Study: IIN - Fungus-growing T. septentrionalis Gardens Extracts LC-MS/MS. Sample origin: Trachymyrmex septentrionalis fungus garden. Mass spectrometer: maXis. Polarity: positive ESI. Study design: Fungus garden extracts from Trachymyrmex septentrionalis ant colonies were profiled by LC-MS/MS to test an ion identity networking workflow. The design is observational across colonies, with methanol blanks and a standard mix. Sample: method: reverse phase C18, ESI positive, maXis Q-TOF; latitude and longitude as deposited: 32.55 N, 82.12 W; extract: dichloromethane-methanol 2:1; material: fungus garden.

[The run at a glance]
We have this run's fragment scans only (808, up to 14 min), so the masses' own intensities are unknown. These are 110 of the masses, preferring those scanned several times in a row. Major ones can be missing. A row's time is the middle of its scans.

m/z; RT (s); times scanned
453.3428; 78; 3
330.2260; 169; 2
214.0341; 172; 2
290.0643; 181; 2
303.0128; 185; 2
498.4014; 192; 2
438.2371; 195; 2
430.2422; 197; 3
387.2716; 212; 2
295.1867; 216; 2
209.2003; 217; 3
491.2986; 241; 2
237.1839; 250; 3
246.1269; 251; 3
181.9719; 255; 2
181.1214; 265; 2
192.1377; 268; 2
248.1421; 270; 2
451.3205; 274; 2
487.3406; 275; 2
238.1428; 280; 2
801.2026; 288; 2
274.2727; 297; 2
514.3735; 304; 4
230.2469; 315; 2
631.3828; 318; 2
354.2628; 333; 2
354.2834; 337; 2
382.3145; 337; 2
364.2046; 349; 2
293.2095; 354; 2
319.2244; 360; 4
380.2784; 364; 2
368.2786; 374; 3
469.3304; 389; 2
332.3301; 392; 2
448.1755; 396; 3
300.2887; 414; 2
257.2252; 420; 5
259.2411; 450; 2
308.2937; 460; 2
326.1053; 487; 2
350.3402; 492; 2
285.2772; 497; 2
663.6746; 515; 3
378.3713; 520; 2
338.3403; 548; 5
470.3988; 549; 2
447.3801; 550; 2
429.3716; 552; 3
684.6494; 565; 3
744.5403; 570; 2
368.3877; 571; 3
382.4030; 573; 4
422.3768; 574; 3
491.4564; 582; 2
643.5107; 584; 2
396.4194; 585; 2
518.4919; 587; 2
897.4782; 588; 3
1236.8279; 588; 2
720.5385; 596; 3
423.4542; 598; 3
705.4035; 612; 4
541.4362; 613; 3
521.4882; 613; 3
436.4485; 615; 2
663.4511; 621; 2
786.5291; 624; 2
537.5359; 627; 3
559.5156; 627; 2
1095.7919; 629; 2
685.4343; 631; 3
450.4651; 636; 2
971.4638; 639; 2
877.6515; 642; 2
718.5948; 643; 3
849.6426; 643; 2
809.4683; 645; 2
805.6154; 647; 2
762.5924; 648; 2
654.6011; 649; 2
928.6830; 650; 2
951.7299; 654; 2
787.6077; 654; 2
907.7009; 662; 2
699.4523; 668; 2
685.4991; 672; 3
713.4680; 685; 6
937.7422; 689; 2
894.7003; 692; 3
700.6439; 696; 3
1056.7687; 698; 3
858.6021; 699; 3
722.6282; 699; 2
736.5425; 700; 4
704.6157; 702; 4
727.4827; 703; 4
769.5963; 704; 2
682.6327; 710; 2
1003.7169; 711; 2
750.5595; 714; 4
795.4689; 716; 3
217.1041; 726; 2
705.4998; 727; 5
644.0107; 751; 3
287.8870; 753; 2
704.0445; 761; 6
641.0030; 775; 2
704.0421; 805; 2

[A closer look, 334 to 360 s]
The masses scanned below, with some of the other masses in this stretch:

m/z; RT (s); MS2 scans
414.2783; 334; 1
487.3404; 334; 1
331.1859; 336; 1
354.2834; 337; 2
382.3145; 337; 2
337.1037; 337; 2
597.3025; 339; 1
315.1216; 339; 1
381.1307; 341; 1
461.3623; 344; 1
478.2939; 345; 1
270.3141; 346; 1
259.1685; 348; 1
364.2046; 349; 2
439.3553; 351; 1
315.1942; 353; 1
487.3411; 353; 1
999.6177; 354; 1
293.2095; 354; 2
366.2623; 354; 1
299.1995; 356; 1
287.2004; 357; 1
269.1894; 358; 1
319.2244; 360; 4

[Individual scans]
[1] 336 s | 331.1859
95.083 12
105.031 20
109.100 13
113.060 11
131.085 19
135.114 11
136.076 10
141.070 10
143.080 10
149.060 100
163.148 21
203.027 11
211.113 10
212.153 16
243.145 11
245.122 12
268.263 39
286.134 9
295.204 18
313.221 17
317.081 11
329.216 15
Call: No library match. Formula: undetermined. Small ions: 163.148 C12H19+, 141.070 C11H9+.

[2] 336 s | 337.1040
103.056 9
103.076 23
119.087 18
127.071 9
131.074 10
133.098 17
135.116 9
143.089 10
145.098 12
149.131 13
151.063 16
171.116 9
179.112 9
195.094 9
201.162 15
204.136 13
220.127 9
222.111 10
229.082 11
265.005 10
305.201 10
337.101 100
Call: Ion formula C18H18NaO5+; adduct and structure open. This scan alone may not settle the call.

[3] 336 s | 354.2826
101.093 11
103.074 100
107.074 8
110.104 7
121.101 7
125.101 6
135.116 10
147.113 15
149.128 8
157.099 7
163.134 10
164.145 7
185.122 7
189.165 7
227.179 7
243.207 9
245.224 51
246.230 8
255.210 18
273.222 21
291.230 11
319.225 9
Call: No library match. Formula: undetermined. Small ions: 121.101 C9H13+.

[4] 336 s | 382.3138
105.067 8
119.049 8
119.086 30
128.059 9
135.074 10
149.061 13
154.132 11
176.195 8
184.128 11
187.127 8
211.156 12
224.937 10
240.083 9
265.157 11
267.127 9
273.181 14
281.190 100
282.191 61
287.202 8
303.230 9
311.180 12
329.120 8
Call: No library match. Formula: undetermined. Small ions: 119.086 C9H11+.

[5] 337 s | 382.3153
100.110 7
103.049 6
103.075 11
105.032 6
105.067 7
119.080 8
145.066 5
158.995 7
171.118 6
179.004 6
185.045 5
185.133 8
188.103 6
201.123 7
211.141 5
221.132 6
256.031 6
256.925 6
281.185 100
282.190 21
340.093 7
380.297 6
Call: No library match. Formula: undetermined. Small ions: 171.118 C13H15+, 119.080 C4H11N2O2+, 103.049 C3H7N2O2+.

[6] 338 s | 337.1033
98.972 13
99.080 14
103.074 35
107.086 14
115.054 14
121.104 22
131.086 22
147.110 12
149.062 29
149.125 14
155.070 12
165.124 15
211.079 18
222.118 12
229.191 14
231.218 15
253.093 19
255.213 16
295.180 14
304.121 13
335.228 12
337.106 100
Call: Ion formula C18H18NaO5+; adduct and structure open. This scan alone may not settle the call. Much of the strong signal is not assigned to this ion.

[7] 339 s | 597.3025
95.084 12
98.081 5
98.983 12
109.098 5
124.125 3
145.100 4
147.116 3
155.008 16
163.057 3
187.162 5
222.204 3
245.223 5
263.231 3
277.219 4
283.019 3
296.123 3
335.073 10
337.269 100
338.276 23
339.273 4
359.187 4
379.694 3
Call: Tentative composition C27H50O12P+. This scan alone may not settle the call.

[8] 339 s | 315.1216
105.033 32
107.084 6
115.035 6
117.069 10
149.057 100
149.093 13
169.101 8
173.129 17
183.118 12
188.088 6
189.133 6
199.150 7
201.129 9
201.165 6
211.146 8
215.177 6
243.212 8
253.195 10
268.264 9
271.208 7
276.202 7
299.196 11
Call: Tentative composition C18H19O5+. Much of the strong signal is not assigned to this ion.

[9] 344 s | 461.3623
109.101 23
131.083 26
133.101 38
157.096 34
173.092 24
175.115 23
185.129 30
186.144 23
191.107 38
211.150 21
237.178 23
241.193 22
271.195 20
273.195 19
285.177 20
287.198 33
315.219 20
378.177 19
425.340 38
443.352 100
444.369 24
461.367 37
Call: Ion formula C29H49O4+; adduct and structure open. Much of the strong signal is not assigned to this ion.

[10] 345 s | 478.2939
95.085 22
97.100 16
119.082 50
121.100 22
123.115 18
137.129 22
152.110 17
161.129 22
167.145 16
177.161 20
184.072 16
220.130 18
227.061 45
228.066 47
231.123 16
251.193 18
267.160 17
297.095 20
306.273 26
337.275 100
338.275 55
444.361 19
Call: Tentative composition C23H45NO7P+.

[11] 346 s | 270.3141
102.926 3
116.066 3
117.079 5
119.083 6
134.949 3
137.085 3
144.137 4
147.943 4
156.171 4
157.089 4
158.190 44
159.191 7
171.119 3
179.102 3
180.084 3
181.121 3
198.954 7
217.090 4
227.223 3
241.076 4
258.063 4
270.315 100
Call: Tentative composition C18H40N+. (p = 0.59). Class: Organonitrogen compounds.
Peaks: 158.190 C10H24N+; 270.315 C18H40N+ precursor

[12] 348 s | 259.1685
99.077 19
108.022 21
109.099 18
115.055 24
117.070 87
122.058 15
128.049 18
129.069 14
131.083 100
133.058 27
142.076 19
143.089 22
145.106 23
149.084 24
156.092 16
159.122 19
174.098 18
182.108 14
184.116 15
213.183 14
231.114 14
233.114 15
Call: Tentative composition C17H23O2+. This scan alone may not settle the call. Much of the strong signal is not assigned to this ion.

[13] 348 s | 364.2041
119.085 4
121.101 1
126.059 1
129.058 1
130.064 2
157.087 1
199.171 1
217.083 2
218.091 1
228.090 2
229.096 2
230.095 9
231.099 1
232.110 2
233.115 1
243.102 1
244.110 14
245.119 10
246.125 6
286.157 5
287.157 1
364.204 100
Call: C27H26N+; most likely C27H25N as [M+H]+. No structure assigned. (p = 0.82).
Peaks: 119.085 C9H11+; 121.101 C9H13+; 130.064 C9H8N+; 230.095 C17H12N+; 232.110 C17H14N+; 244.110 C18H14N+; 286.157 C21H20N+ (loss of C6H6); 364.204 C27H26N+ precursor

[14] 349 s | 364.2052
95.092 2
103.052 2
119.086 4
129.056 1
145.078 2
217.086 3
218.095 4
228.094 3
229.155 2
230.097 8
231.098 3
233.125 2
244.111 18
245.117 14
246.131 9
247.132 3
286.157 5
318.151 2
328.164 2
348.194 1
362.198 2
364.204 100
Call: C27H26N+; most likely C27H25N as [M+H]+. No structure assigned. (p = 0.78).
Peaks: 119.086 C9H11+; 218.095 C16H12N+; 230.097 C17H12N+; 244.111 C18H14N+; 286.157 C21H20N+ (loss of C6H6)

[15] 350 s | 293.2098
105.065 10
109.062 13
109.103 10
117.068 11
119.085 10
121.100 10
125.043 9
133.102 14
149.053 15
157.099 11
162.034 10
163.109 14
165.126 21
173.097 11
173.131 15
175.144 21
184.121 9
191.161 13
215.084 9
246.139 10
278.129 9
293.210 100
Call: Tentative composition C18H29O3+. This spectrum alone may not be enough to confirm it.

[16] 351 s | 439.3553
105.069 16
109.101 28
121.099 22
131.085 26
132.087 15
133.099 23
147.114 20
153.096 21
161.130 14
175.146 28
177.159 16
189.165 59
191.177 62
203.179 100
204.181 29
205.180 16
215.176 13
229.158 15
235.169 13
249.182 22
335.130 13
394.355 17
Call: Ion formula C30H47O2+; adduct and structure open. Much of the strong signal is not assigned to this ion.

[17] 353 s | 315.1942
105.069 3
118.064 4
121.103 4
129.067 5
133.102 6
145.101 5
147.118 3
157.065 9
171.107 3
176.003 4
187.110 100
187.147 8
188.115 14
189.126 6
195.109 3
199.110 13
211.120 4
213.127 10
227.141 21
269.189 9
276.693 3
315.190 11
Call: Ion formula C20H27O3+; adduct and structure open. Much of the strong signal is not assigned to this ion.

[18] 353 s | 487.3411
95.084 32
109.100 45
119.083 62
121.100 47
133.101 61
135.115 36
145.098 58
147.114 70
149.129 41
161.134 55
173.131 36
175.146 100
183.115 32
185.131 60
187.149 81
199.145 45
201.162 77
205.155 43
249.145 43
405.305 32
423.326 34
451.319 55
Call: C30H47O5+; most likely C30H46O5 as [M+H]+. No structure assigned. Much of the strong signal is not assigned to this ion.

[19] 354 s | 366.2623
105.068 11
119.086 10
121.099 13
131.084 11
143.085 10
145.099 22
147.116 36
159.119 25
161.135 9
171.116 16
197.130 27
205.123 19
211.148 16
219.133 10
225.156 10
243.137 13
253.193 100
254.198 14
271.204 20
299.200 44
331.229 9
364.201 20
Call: C21H36NO4+; most likely C21H32O4 as [M+NH4]+. No structure assigned. (p = 0.83).
Peaks: 105.068 C8H9+; 119.086 C9H11+; 131.084 C10H11+; 143.085 C11H11+; 147.116 C11H15+; 171.116 C13H15+; 205.123 C13H17O2+; 253.193 C19H25+; 271.204 C19H27O+; 299.200 C20H27O2+; 331.229 C21H31O3+ (loss of H2O + NH3)

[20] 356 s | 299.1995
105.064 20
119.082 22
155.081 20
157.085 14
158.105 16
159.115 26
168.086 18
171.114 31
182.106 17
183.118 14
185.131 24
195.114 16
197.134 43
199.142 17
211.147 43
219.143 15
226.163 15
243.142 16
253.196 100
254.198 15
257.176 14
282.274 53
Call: Ion formula C20H27O2+; adduct and structure open. Much of the strong signal is not assigned to this ion.

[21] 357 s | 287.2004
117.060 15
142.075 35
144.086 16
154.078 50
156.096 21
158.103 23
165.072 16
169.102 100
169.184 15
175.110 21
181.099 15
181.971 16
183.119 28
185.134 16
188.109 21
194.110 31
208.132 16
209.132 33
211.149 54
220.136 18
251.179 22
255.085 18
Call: C19H27O2+; most likely C19H26O2 as [M+H]+. No structure assigned. Much of the strong signal is not assigned to this ion.

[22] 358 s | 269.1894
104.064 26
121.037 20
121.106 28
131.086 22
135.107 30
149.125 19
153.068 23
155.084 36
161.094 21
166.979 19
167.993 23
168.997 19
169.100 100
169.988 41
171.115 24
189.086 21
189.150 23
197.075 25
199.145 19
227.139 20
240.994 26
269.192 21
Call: Tentative composition C19H25O+. Much of the strong signal is not assigned to this ion.

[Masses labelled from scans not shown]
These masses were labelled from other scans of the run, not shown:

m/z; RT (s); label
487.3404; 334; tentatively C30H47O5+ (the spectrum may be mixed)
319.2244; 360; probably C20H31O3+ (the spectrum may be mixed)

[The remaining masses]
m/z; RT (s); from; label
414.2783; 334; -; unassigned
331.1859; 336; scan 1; unassigned
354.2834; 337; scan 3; unassigned
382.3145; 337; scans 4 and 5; unassigned
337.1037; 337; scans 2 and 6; probably C18H18NaO5+
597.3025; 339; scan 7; tentatively C27H50O12P+
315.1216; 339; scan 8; tentatively C18H19O5+ (the spectrum may be mixed)
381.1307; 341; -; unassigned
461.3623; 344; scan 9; probably C29H49O4+ (the spectrum may be mixed)
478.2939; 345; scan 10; tentatively C23H45NO7P+
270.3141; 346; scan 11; tentatively C18H40N+
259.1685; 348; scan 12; tentatively C17H23O2+ (the spectrum may be mixed)
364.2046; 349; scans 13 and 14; probably C27H25N [M+H]+
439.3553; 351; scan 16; probably C30H47O2+ (the spectrum may be mixed)
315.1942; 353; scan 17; probably C20H27O3+ (the spectrum may be mixed)
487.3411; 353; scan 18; probably C30H46O5 [M+H]+ (the spectrum may be mixed)
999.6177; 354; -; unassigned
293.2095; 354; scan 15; tentatively C18H29O3+
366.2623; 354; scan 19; probably C21H32O4 [M+NH4]+
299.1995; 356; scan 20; probably C20H27O2+ (the spectrum may be mixed)
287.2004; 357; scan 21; probably C19H26O2 [M+H]+ (the spectrum may be mixed)
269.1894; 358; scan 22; tentatively C19H25O+ (the spectrum may be mixed)